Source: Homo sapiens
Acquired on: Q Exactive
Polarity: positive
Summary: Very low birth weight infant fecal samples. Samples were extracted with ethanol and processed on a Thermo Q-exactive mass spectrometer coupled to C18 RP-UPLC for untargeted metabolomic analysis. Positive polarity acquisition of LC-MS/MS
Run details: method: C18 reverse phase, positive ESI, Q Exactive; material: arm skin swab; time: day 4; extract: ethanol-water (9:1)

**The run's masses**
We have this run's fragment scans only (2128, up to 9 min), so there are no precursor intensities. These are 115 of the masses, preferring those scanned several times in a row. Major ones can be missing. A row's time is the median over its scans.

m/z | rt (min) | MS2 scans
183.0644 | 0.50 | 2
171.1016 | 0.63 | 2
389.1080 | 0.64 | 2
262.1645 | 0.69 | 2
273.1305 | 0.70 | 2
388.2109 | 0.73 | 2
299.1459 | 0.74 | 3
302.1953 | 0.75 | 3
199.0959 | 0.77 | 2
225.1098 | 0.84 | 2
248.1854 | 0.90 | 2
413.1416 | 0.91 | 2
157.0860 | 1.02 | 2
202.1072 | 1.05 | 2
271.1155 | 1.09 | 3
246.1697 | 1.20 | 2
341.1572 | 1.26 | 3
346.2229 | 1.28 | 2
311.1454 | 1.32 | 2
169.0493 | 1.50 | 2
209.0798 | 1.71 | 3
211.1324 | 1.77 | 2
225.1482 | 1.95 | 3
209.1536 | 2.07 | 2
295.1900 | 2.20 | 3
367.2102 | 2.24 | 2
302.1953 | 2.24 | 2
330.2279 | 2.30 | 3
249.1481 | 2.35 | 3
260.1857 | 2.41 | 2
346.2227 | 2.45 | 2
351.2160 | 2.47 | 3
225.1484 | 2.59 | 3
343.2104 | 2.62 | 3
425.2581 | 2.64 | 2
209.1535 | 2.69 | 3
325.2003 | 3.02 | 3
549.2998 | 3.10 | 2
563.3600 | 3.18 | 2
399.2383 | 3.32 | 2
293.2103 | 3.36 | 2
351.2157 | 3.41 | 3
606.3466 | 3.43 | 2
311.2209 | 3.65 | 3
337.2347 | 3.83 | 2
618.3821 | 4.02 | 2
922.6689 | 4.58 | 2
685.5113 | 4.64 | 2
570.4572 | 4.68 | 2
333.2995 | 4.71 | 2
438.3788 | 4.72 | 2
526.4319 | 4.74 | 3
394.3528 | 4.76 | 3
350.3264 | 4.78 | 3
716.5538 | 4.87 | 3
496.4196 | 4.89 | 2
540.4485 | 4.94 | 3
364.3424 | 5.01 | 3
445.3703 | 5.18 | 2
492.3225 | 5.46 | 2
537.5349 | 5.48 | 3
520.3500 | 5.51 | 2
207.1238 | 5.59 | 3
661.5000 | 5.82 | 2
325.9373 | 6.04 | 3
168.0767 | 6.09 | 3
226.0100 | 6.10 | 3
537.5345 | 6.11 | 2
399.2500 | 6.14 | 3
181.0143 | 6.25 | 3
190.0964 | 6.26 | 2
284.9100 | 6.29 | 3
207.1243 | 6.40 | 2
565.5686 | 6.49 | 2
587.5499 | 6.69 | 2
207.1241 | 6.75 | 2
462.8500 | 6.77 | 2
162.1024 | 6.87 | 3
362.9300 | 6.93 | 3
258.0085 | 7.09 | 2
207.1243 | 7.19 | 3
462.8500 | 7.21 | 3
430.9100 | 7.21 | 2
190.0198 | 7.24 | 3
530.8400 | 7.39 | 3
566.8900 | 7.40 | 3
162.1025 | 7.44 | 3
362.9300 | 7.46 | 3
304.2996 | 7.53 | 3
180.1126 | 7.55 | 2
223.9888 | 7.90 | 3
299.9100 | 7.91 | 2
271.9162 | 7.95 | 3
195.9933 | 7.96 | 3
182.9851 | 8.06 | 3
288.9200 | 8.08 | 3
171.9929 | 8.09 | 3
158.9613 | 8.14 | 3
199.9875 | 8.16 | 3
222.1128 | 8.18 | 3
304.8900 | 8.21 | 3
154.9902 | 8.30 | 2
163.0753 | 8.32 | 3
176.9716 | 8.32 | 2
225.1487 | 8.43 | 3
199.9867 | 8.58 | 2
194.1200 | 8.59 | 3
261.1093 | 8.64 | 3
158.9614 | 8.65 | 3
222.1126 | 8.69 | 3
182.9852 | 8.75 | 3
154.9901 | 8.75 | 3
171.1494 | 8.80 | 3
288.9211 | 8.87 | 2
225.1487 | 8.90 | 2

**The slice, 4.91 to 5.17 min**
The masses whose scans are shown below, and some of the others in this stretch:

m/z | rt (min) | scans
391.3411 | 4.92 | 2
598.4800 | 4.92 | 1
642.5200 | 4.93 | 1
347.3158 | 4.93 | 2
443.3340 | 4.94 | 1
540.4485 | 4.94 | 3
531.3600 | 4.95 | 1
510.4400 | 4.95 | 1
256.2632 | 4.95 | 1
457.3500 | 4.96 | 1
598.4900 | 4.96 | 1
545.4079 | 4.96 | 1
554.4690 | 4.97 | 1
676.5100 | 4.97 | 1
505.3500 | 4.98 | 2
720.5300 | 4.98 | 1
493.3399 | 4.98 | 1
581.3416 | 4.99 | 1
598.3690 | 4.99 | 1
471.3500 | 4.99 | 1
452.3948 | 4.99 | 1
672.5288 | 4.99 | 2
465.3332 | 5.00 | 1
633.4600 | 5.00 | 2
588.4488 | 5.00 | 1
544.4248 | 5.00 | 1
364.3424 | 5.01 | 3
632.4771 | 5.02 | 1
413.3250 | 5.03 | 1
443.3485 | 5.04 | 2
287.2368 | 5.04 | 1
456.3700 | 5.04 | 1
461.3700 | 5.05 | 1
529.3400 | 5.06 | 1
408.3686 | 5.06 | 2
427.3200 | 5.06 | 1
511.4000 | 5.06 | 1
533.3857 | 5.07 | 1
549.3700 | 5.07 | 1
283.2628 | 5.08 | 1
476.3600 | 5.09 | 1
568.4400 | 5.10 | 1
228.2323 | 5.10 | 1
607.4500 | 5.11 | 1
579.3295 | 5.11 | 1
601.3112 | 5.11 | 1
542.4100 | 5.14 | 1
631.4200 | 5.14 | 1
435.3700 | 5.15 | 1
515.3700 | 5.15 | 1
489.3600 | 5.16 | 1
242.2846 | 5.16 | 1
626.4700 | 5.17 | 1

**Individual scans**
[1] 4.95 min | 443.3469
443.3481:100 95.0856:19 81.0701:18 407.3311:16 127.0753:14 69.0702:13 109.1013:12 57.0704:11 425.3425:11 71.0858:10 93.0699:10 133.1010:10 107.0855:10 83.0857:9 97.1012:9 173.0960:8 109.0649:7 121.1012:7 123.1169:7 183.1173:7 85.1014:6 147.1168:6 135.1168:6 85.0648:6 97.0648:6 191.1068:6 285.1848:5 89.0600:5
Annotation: By mass alone: 147.1168 C11H15+, 135.1168 C10H15+, 123.1169 C9H15+, 109.1013 C8H13+, 107.0855 C8H11+, 97.1012 C7H13+, 95.0856 C7H11+, 93.0699 C7H9+, 89.0600 C4H9O2+, 85.1014 C6H13+, 83.0857 C6H11+, 81.0701 C6H9+, 71.0858 C5H11+, 69.0702 C5H9+, 57.0704 C4H9+. Often a marker: 89.0600 (polyethylene glycol unit); isomers are possible. Formula: undetermined. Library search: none.

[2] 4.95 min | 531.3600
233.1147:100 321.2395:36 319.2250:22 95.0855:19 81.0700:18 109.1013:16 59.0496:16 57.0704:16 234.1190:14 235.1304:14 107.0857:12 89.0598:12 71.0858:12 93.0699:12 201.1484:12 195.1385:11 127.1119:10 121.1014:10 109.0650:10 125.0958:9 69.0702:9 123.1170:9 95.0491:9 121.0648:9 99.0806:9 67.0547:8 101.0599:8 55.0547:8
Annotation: By mass alone: 123.1170 C9H15+, 109.1013 C8H13+, 109.0650 C7H9O+, 107.0857 C8H11+, 101.0599 C5H9O2+, 99.0806 C6H11O+, 95.0855 C7H11+, 93.0699 C7H9+, 89.0598 C4H9O2+, 81.0700 C6H9+, 71.0858 C5H11+, 69.0702 C5H9+, 67.0547 C5H7+, 59.0496 C3H7O+, 57.0704 C4H9+, 55.0547 C4H7+. Formula: undetermined. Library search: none.

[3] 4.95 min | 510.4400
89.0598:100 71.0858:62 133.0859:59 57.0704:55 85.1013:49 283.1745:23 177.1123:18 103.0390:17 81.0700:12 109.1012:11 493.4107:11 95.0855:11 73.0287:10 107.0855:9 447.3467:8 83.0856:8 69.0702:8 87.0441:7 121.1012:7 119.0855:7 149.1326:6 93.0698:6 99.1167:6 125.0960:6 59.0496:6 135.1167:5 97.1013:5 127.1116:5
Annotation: By mass alone: 149.1326 C11H17+, 135.1167 C10H15+, 119.0855 C9H11+, 109.1012 C8H13+, 107.0855 C8H11+, 103.0390 C4H7O3+, 99.1167 C7H15+, 97.1013 C7H13+, 95.0855 C7H11+, 93.0698 C7H9+, 89.0598 C4H9O2+, 87.0441 C4H7O2+, 85.1013 C6H13+, 83.0856 C6H11+, 81.0700 C6H9+, 73.0287 C3H5O2+, 71.0858 C5H11+, 69.0702 C5H9+, 59.0496 C3H7O+, 57.0704 C4H9+. Often a marker: 89.0598 (polyethylene glycol unit); isomers are possible. Formula: undetermined. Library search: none.

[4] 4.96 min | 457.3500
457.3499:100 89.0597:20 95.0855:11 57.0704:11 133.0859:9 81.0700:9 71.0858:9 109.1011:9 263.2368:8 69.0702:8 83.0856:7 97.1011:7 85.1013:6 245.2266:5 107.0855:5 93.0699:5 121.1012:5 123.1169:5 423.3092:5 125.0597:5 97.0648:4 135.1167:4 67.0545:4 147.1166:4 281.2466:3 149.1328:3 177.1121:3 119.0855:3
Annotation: By mass alone: 149.1328 C11H17+, 147.1166 C11H15+, 135.1167 C10H15+, 123.1169 C9H15+, 119.0855 C9H11+, 109.1011 C8H13+, 107.0855 C8H11+, 97.1011 C7H13+, 95.0855 C7H11+, 93.0699 C7H9+, 89.0597 C4H9O2+, 85.1013 C6H13+, 83.0856 C6H11+, 81.0700 C6H9+, 71.0858 C5H11+, 69.0702 C5H9+, 67.0545 C5H7+, 57.0704 C4H9+. Often a marker: 89.0597 (polyethylene glycol unit); isomers are possible. Formula candidates: C26H49O6+, score 0.43. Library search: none.

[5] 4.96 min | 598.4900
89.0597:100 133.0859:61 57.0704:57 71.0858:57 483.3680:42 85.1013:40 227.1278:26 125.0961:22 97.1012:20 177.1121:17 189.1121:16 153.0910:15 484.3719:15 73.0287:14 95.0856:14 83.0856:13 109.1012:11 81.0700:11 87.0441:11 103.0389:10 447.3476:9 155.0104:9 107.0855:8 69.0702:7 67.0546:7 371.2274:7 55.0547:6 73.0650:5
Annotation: [M+NH4]+ of C31H64O9; a weak lead is CCCCCCCCCCCCCCCOCCOCCOCCOCCOCCOCCOCCOCCO or something close to it. Estimated probability 0.51. Class: Organooxygen compounds.
Peaks: 55.0547: C4H7+ | 57.0704: C4H9+ | 67.0546: C5H7+ | 69.0702: C5H9+ | 71.0858: C5H11+ | 73.0287: C3H5O2+ | 73.0650: C4H9O+ | 81.0700: C6H9+ | 83.0856: C6H11+ | 85.1013: C6H13+ | 87.0441: C4H7O2+ | 95.0856: C7H11+ | 97.1012: C7H13+ | 103.0389: C4H7O3+ | 107.0855: C8H11+ | 109.1012: C8H13+ | 153.0910: C9H13O2+ | 189.1121: C9H17O4+ | 227.1278: C12H19O4+ | 371.2274: C16H35O9+
Ranked candidates for C31H64O9 [M+NH4]+: 0.32 CCCCCCCCCCCCCCCOCCOCCOCCOCCOCCOCCOCCOCCO | 0.06 CC(C)CCCC(C)CCCC(C)CCOCCOCCOCCOCCOCCOCCOCCOCCO | 0.62 other

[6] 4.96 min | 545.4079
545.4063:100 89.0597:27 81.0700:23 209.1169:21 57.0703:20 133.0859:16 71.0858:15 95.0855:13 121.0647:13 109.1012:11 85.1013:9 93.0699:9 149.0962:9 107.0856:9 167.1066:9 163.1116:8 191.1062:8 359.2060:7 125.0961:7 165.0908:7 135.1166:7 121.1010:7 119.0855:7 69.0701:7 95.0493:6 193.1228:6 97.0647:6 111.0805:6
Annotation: By mass alone: 135.1166 C10H15+, 119.0855 C9H11+, 109.1012 C8H13+, 107.0856 C8H11+, 95.0855 C7H11+, 95.0493 C6H7O+, 93.0699 C7H9+, 89.0597 C4H9O2+, 85.1013 C6H13+, 81.0700 C6H9+, 71.0858 C5H11+, 69.0701 C5H9+, 57.0703 C4H9+. Often a marker: 89.0597 (polyethylene glycol unit); isomers are possible. Formula candidates: C30H57O8+, score 0.17. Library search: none.

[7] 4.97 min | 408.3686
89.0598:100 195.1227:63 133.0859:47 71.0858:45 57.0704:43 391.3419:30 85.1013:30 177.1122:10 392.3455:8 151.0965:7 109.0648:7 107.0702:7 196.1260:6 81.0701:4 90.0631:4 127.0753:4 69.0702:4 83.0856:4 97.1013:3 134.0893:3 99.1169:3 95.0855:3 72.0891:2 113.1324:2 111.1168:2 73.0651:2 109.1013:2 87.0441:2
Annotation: [M+NH4]+ of C22H46O5; a weak lead is 2-[2-[2-(2-tetradecoxyethoxy)ethoxy]ethoxy]ethanol, CCCCCCCCCCCCCCOCCOCCOCCOCCO or something close to it. Estimated probability 0.69. Class: Organooxygen compounds.
Peaks: 57.0704: C4H9+ | 71.0858: C5H11+ | 81.0701: C6H9+ | 85.1013: C6H13+ | 107.0702: C4H11O3+ | 109.0648: C7H9O+ | 151.0965: C6H15O4+ | 195.1227: C8H19O5+ | 391.3419: C22H47O5+ (loss of NH3)

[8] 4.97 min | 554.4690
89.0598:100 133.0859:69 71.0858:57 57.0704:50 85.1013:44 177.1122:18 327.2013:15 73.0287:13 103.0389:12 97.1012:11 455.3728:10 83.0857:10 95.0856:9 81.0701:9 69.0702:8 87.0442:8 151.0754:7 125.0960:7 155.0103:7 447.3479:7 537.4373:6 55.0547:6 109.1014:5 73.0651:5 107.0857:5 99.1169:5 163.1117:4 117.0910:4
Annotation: By mass alone: 109.1014 C8H13+, 107.0857 C8H11+, 103.0389 C4H7O3+, 97.1012 C7H13+, 95.0856 C7H11+, 89.0598 C4H9O2+, 87.0442 C4H7O2+, 85.1013 C6H13+, 83.0857 C6H11+, 81.0701 C6H9+, 73.0651 C4H9O+, 73.0287 C3H5O2+, 71.0858 C5H11+, 69.0702 C5H9+, 57.0704 C4H9+, 55.0547 C4H7+. Often a marker: 89.0598 (polyethylene glycol unit); isomers are possible. Formula: undetermined. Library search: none.

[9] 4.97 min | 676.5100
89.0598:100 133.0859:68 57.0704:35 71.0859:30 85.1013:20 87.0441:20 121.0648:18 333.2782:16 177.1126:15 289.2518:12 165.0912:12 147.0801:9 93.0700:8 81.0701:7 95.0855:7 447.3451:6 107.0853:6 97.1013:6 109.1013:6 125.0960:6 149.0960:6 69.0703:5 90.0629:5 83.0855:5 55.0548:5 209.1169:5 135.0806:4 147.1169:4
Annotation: By mass alone: 109.1013 C8H13+, 107.0853 C8H11+, 97.1013 C7H13+, 95.0855 C7H11+, 93.0700 C7H9+, 89.0598 C4H9O2+, 87.0441 C4H7O2+, 85.1013 C6H13+, 81.0701 C6H9+, 71.0859 C5H11+, 69.0703 C5H9+, 57.0704 C4H9+. Often a marker: 89.0598 (polyethylene glycol unit); isomers are possible. Formula: undetermined. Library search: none.

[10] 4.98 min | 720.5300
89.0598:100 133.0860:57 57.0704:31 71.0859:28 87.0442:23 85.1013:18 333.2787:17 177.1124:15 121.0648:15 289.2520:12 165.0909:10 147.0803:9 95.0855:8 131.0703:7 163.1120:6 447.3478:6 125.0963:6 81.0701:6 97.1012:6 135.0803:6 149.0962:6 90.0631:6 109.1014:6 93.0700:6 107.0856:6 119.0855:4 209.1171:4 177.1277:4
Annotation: Ion formula probably C38H74NO11+. Estimated probability 0.55.
Peaks: 57.0704: C4H9+ | 71.0859: C5H11+ | 81.0701: C6H9+ | 85.1013: C6H13+ | 87.0442: C4H7O2+ | 93.0700: C7H9+ | 95.0855: C7H11+ | 97.1012: C7H13+ | 107.0856: C8H11+ | 109.1014: C8H13+ | 119.0855: C9H11+ | 121.0648: C8H9O+ | 131.0703: C6H11O3+ | 147.0803: C10H11O+ | 163.1120: C11H15O+ | 165.0909: C10H13O2+ | 177.1277: C12H17O+ | 209.1171: C12H17O3+ | 289.2520: C20H33O+ | 333.2787: C22H37O2+
Ranked candidates for C38H70O11 [M+NH4]+: 0.22 CCCCCCCCCCCCc1ccc(OCCOCCOCCOCCOCCOCCOCCOCCOCCOCCO)cc1 (in silico) | 0.78 other

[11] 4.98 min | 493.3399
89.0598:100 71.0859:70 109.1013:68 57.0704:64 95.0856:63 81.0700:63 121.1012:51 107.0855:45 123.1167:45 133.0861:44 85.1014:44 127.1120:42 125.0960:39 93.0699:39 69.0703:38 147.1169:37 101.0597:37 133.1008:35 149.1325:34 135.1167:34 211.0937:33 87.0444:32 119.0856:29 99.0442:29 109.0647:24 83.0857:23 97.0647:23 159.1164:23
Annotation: By mass alone: 159.1164 C12H15+, 149.1325 C11H17+, 147.1169 C11H15+, 135.1167 C10H15+, 127.1120 C8H15O+, 123.1167 C9H15+, 119.0856 C9H11+, 109.1013 C8H13+, 107.0855 C8H11+, 95.0856 C7H11+, 93.0699 C7H9+, 89.0598 C4H9O2+, 87.0444 C4H7O2+, 85.1014 C6H13+, 83.0857 C6H11+, 81.0700 C6H9+, 71.0859 C5H11+, 69.0703 C5H9+, 57.0704 C4H9+. Often a marker: 89.0598 (polyethylene glycol unit); isomers are possible. Formula candidates: C25H49O9+, score 0.17. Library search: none.

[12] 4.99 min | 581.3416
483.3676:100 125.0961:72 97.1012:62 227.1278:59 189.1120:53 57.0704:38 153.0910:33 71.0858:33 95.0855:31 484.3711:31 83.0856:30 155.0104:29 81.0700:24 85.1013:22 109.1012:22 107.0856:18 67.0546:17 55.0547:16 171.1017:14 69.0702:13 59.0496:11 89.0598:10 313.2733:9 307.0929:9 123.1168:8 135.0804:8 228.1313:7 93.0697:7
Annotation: Probably PA 25:1;O2, C28H53O10P, as [M+H]+. Estimated probability 0.85.
Peaks: 55.0547: C4H7+ | 57.0704: C4H9+ | 59.0496: C3H7O+ | 67.0546: C5H7+ | 69.0702: C5H9+ | 71.0858: C5H11+ | 81.0700: C6H9+ | 83.0856: C6H11+ | 85.1013: C6H13+ | 89.0598: C4H9O2+ | 93.0697: C7H9+ | 95.0855: C7H11+ | 97.1012: C7H13+ | 107.0856: C8H11+ | 109.1012: C8H13+ | 123.1168: C9H15+ | 153.0910: C9H13O2+ | 155.0104: C3H8O5P+ | 171.1017: C9H15O3+ | 189.1120: C9H17O4+ | 227.1278: C12H19O4+ | 307.0929: C12H20O7P+ | 313.2733: C19H37O3+ | 483.3676: C28H51O6+ (loss of H3PO4)

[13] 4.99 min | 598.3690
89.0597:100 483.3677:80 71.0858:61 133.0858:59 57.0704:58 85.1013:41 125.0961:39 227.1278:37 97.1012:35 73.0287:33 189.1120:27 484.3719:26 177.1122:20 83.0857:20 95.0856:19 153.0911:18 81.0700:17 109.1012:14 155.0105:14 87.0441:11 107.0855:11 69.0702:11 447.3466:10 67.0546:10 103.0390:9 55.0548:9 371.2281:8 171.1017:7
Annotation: Appears at about the same time as scan 12, and together they fit one molecule, C28H53O10P, as [M+H]+ there and [M+NH4]+ here. That would make the ion C28H57NO10P+.
Peaks: 55.0548: C4H7+ | 57.0704: C4H9+ | 67.0546: C5H7+ | 69.0702: C5H9+ | 71.0858: C5H11+ | 73.0287: C3H5O2+ | 81.0700: C6H9+ | 83.0857: C6H11+ | 85.1013: C6H13+ | 87.0441: C4H7O2+ | 89.0597: C4H9O2+ | 95.0856: C7H11+ | 97.1012: C7H13+ | 103.0390: C4H7O3+ | 107.0855: C8H11+ | 109.1012: C8H13+ | 153.0911: C9H13O2+ | 155.0105: C3H8O5P+ | 171.1017: C9H15O3+ | 177.1122: C8H17O4+ | 189.1120: C9H17O4+ | 227.1278: C12H19O4+

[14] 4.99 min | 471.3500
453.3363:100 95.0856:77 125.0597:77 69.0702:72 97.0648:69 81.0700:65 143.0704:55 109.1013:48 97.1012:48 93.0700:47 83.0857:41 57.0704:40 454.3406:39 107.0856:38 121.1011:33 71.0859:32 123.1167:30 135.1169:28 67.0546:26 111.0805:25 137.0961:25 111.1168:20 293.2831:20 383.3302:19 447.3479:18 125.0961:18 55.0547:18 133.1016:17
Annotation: Ion formula probably C30H47O4+. A better scan would help confirm this. Estimated probability 0.72.
Peaks: 55.0547: C4H7+ | 57.0704: C4H9+ | 67.0546: C5H7+ | 69.0702: C5H9+ | 71.0859: C5H11+ | 81.0700: C6H9+ | 83.0857: C6H11+ | 93.0700: C7H9+ | 95.0856: C7H11+ | 97.0648: C6H9O+ | 97.1012: C7H13+ | 107.0856: C8H11+ | 109.1013: C8H13+ | 111.0805: C7H11O+ | 111.1168: C8H15+ | 123.1167: C9H15+ | 125.0597: C7H9O2+ | 135.1169: C10H15+ | 137.0961: C9H13O+ | 143.0704: C7H11O3+ | 293.2831: C20H37O+ (loss of C10H10O3) | 383.3302: C27H43O+ (loss of C3H4O3) | 453.3363: C30H45O3+ (loss of H2O)

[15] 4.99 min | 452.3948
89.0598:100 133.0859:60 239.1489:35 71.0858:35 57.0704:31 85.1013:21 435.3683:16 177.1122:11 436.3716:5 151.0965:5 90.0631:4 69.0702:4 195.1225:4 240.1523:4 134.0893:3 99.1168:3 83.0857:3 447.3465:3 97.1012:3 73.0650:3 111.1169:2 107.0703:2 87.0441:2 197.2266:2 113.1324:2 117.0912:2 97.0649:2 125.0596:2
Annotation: [M+NH4]+ of C24H50O6; a weak lead is CCCCCCCCCCCCCCOCCOCCOCCOCCOCCO or something close to it. Estimated probability 0.55.
Peaks: 57.0704: C4H9+ | 71.0858: C5H11+ | 85.1013: C6H13+ | 151.0965: C6H15O4+ | 239.1489: C10H23O6+ | 435.3683: C24H51O6+ (loss of NH3)

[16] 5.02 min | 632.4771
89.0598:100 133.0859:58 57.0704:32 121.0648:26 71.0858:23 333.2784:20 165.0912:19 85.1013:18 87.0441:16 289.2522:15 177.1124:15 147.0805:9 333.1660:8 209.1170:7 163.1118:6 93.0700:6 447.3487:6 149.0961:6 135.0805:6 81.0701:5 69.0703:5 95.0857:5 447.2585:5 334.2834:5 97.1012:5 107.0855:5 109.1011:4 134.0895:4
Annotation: C34H66NO9+; most likely C34H62O9 as [M+NH4]+. No structure assigned. Estimated probability 0.98.
Peaks: 57.0704: C4H9+ | 69.0703: C5H9+ | 71.0858: C5H11+ | 81.0701: C6H9+ | 85.1013: C6H13+ | 87.0441: C4H7O2+ | 93.0700: C7H9+ | 95.0857: C7H11+ | 97.1012: C7H13+ | 107.0855: C8H11+ | 109.1011: C8H13+ | 121.0648: C8H9O+ | 147.0805: C10H11O+ | 163.1118: C11H15O+ | 165.0912: C10H13O2+ | 209.1170: C12H17O3+ | 289.2522: C20H33O+ | 333.2784: C22H37O2+ | 447.2585: C22H39O9+ (loss of C12H27N)

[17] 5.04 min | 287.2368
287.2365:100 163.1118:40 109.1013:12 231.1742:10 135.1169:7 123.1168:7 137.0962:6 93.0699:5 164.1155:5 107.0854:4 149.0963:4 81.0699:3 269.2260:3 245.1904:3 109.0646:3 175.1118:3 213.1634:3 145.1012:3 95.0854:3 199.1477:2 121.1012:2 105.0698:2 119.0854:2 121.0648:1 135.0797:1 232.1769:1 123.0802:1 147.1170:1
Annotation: C20H31O+; most likely C20H30O as [M+H]+. No structure assigned. Estimated probability 0.95.
Peaks: 81.0699: C6H9+ | 93.0699: C7H9+ (loss of C13H22O) | 95.0854: C7H11+ (loss of C13H20O) | 105.0698: C8H9+ (loss of C12H22O) | 107.0854: C8H11+ (loss of C12H20O) | 109.0646: C7H9O+ (loss of C13H22) | 109.1013: C8H13+ (loss of C12H18O) | 119.0854: C9H11+ (loss of C11H20O) | 123.1168: C9H15+ (loss of C11H16O) | 135.1169: C10H15+ (loss of C10H16O) | 137.0962: C9H13O+ (loss of C11H18) | 145.1012: C11H13+ (loss of C9H18O) | 163.1118: C11H15O+ (loss of C9H16) | 175.1118: C12H15O+ (loss of C8H16) | 199.1477: C15H19+ (loss of C5H12O) | 213.1634: C16H21+ (loss of C4H10O) | 231.1742: C16H23O+ (loss of C4H8) | 245.1904: C17H25O+ (loss of C3H6) | 269.2260: C20H29+ (loss of H2O) | 287.2365: C20H31O+ (precursor)

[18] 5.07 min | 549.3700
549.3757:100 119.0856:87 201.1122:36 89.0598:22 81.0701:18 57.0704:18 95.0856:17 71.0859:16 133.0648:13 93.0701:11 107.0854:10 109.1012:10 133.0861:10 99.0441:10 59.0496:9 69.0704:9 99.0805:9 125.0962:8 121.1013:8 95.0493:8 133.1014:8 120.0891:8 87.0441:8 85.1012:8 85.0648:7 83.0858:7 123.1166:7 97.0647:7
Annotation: By mass alone: 123.1166 C9H15+, 119.0856 C9H11+, 109.1012 C8H13+, 107.0854 C8H11+, 95.0856 C7H11+, 95.0493 C6H7O+, 93.0701 C7H9+, 89.0598 C4H9O2+, 87.0441 C4H7O2+, 85.1012 C6H13+, 83.0858 C6H11+, 81.0701 C6H9+, 71.0859 C5H11+, 69.0704 C5H9+, 59.0496 C3H7O+, 57.0704 C4H9+. Often a marker: 89.0598 (polyethylene glycol unit); isomers are possible. Formula: undetermined. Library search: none.

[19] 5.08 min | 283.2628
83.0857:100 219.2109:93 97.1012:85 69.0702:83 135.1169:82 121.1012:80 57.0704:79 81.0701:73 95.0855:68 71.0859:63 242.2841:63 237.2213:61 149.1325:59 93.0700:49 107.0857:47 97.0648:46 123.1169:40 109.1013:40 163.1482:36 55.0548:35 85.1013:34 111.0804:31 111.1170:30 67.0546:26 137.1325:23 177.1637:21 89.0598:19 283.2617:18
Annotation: Tentative: FA 18:1 (C18H34O2, [M+H]+).
Peaks: 55.0548: C4H7+ | 57.0704: C4H9+ | 67.0546: C5H7+ | 69.0702: C5H9+ | 71.0859: C5H11+ | 81.0701: C6H9+ | 83.0857: C6H11+ | 85.1013: C6H13+ (loss of C12H22O2) | 93.0700: C7H9+ | 95.0855: C7H11+ (loss of C11H24O2) | 97.0648: C6H9O+ (loss of C12H26O) | 97.1012: C7H13+ (loss of C11H22O2) | 107.0857: C8H11+ | 109.1013: C8H13+ (loss of C10H22O2) | 111.0804: C7H11O+ (loss of C11H24O) | 111.1170: C8H15+ (loss of C10H20O2) | 123.1169: C9H15+ (loss of C9H20O2) | 135.1169: C10H15+ | 137.1325: C10H17+ (loss of C8H18O2) | 149.1325: C11H17+ | 219.2109: C16H27+ | 283.2617: C18H35O2+ (precursor)

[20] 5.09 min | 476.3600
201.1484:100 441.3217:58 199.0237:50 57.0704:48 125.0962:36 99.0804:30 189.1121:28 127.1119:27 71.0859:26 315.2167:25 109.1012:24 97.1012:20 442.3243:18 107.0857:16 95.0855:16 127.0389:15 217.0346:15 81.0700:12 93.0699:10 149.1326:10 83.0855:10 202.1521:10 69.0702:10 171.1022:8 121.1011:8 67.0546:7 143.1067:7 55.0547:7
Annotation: Ion formula probably C25H50NO7+. Another ion of the same compound would help confirm this. Estimated probability 0.61.
Peaks: 55.0547: C4H7+ | 57.0704: C4H9+ | 67.0546: C5H7+ | 69.0702: C5H9+ | 71.0859: C5H11+ | 81.0700: C6H9+ | 83.0855: C6H11+ | 93.0699: C7H9+ | 95.0855: C7H11+ | 97.1012: C7H13+ | 99.0804: C6H11O+ | 107.0857: C8H11+ | 109.1012: C8H13+ | 127.0389: C6H7O3+ | 127.1119: C8H15O+ | 143.1067: C8H15O2+ | 149.1326: C11H17+ | 171.1022: C9H15O3+ | 189.1121: C9H17O4+ | 201.1484: C11H21O3+ | 315.2167: C17H31O5+ (loss of C8H19NO2) | 441.3217: C25H45O6+ (loss of H2O + NH3)

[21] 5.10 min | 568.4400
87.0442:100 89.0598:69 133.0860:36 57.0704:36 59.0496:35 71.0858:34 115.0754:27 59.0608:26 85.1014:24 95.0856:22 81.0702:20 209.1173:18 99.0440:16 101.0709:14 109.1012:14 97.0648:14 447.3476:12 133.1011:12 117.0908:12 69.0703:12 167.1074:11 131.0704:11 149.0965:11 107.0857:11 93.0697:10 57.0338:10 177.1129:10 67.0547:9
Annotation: Ion formula probably C29H62NO9+. Estimated probability 0.68.
Peaks: 57.0338: C3H5O+ | 57.0704: C4H9+ | 59.0496: C3H7O+ | 67.0547: C5H7+ | 69.0703: C5H9+ | 71.0858: C5H11+ | 81.0702: C6H9+ | 85.1014: C6H13+ | 87.0442: C4H7O2+ | 89.0598: C4H9O2+ | 93.0697: C7H9+ | 95.0856: C7H11+ | 97.0648: C6H9O+ | 99.0440: C5H7O2+ | 107.0857: C8H11+ | 109.1012: C8H13+ | 115.0754: C6H11O2+ | 117.0908: C6H13O2+ | 131.0704: C6H11O3+ | 167.1074: C10H15O2+ | 177.1129: C8H17O4+ | 209.1173: C12H17O3+
Ranked candidates for C29H58O9 [M+NH4]+: 0.38 CCCCCCCCCCCCCOCCOCCOCCOCCOCCOCCOCCC(=O)OC | 0.62 other

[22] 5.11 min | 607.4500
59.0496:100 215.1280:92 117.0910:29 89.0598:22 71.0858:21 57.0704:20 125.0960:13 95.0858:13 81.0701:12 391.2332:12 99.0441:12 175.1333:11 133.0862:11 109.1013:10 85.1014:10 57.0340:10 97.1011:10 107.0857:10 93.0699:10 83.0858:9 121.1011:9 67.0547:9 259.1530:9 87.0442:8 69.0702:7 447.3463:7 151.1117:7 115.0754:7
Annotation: By mass alone: 109.1013 C8H13+, 107.0857 C8H11+, 97.1011 C7H13+, 95.0858 C7H11+, 93.0699 C7H9+, 89.0598 C4H9O2+, 87.0442 C4H7O2+, 85.1014 C6H13+, 83.0858 C6H11+, 81.0701 C6H9+, 71.0858 C5H11+, 69.0702 C5H9+, 67.0547 C5H7+, 59.0496 C3H7O+, 57.0704 C4H9+, 57.0340 C3H5O+. Often a marker: 89.0598 (polyethylene glycol unit); isomers are possible. Formula: undetermined. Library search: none.

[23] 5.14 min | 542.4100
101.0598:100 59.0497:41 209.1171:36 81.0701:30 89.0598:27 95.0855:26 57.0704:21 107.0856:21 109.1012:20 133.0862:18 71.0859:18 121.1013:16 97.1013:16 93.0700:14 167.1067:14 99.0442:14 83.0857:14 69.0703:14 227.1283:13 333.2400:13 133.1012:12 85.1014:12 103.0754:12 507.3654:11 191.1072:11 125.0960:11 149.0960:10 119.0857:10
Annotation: By mass alone: 119.0857 C9H11+, 109.1012 C8H13+, 107.0856 C8H11+, 97.1013 C7H13+, 95.0855 C7H11+, 93.0700 C7H9+, 89.0598 C4H9O2+, 85.1014 C6H13+, 83.0857 C6H11+, 81.0701 C6H9+, 71.0859 C5H11+, 69.0703 C5H9+, 59.0497 C3H7O+, 57.0704 C4H9+. Often a marker: 89.0598 (polyethylene glycol unit); isomers are possible. Formula: undetermined. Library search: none.

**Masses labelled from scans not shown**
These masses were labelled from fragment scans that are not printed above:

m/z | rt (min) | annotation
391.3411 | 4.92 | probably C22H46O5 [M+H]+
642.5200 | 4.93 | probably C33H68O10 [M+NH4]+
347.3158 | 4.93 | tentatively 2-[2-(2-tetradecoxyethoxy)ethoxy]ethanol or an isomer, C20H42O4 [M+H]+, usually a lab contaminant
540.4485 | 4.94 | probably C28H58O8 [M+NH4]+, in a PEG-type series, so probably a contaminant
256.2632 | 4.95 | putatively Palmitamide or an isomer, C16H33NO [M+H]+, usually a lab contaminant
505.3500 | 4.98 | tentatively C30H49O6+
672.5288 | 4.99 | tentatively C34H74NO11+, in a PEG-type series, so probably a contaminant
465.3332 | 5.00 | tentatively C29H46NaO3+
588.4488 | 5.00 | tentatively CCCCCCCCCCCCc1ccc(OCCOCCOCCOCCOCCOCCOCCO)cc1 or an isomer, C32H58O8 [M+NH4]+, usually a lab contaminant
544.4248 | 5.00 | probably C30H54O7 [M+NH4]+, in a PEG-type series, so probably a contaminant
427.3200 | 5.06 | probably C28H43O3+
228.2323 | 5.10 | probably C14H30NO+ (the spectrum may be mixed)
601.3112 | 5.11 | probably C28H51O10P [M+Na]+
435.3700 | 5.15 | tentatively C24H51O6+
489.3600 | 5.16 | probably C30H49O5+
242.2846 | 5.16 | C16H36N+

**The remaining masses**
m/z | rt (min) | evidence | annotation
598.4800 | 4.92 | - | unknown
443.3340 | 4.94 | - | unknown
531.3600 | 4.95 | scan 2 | unknown
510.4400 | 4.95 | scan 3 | unknown
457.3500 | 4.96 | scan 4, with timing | probably [M+Na]+ of the molecule that gives 452.3948 (tentatively CCCCCCCCCCCCCCOCCOCCOCCOCCOCCO or an isomer), usually a lab contaminant
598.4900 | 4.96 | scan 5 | tentatively CCCCCCCCCCCCCCCOCCOCCOCCOCCOCCOCCOCCOCCO or an isomer, C31H64O9 [M+NH4]+, usually a lab contaminant
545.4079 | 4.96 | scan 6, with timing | probably [M+Na]+ of the molecule that gives 540.4485 (C28H58O8), in a PEG-type series, so probably a contaminant
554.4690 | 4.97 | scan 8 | unknown
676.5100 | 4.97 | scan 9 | unknown
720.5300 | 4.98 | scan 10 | tentatively C38H74NO11+
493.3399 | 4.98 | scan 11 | unknown
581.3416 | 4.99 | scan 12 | likely PA 25:1;O2, C28H53O10P [M+H]+
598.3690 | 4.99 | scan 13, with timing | probably [M+NH4]+ of the molecule that gives 581.3416 (likely PA 25:1;O2)
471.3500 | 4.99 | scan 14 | tentatively C30H47O4+
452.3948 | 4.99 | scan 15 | tentatively CCCCCCCCCCCCCCOCCOCCOCCOCCOCCO or an isomer, C24H50O6 [M+NH4]+, usually a lab contaminant
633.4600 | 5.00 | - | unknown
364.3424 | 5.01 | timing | probably [M+NH4]+ of the molecule that gives 347.3158 (tentatively 2-[2-(2-tetradecoxyethoxy)ethoxy]ethanol or an isomer), usually a lab contaminant
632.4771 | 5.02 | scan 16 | probably C34H62O9 [M+NH4]+, in a PEG-type series, so probably a contaminant
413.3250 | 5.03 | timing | probably [M+Na]+ of the molecule that gives 408.3686 (C22H46O5), usually a lab contaminant
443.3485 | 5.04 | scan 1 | unknown
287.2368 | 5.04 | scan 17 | probably C20H30O [M+H]+
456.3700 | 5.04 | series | likely a PEG-type polymer or detergent, one of a series 44.026 Da apart in neutral mass
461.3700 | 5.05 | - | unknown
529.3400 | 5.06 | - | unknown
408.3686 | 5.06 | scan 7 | tentatively 2-[2-[2-(2-tetradecoxyethoxy)ethoxy]ethoxy]ethanol or an isomer, C22H46O5 [M+NH4]+, usually a lab contaminant
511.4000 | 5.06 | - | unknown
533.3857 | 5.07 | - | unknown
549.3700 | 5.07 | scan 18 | unknown
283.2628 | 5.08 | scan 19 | tentatively FA 18:1 or an isomer, C18H34O2 [M+H]+
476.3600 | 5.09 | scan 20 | tentatively C25H50NO7+
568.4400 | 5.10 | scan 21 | tentatively C29H62NO9+
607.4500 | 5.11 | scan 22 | unknown
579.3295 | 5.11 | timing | probably [M+H]+ of the molecule that gives 601.3112 (C28H51O10P)
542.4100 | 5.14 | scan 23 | unknown
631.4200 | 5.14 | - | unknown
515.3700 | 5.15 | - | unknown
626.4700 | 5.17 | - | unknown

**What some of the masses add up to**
- At 4.93 min, 2 masses probably come from one molecule, tentatively 2-[2-(2-tetradecoxyethoxy)ethoxy]ethanol or an isomer (C20H42O4), usually a lab contaminant: 347.3158 [M+H]+ and 364.3424 [M+NH4]+.
- At 4.94 min, 2 masses probably come from one molecule, C28H58O8, in a PEG-type series, so probably a contaminant: 540.4485 [M+NH4]+ and 545.4079 [M+Na]+.
- At 4.99 min, 2 masses probably come from one molecule, likely PA 25:1;O2 (C28H53O10P): 581.3416 [M+H]+ and 598.3690 [M+NH4]+.
- At 4.99 min, 2 masses probably come from one molecule, tentatively CCCCCCCCCCCCCCOCCOCCOCCOCCOCCO or an isomer (C24H50O6), usually a lab contaminant: 452.3948 [M+NH4]+ and 457.3500 [M+Na]+.
- At 5.06 min, 2 masses probably come from one molecule, tentatively 2-[2-[2-(2-tetradecoxyethoxy)ethoxy]ethoxy]ethanol or an isomer (C22H46O5), usually a lab contaminant: 408.3686 [M+NH4]+ and 413.3250 [M+Na]+.
- At 5.11 min, 2 masses probably come from one molecule, C28H51O10P: 601.3112 [M+Na]+ and 579.3295 [M+H]+.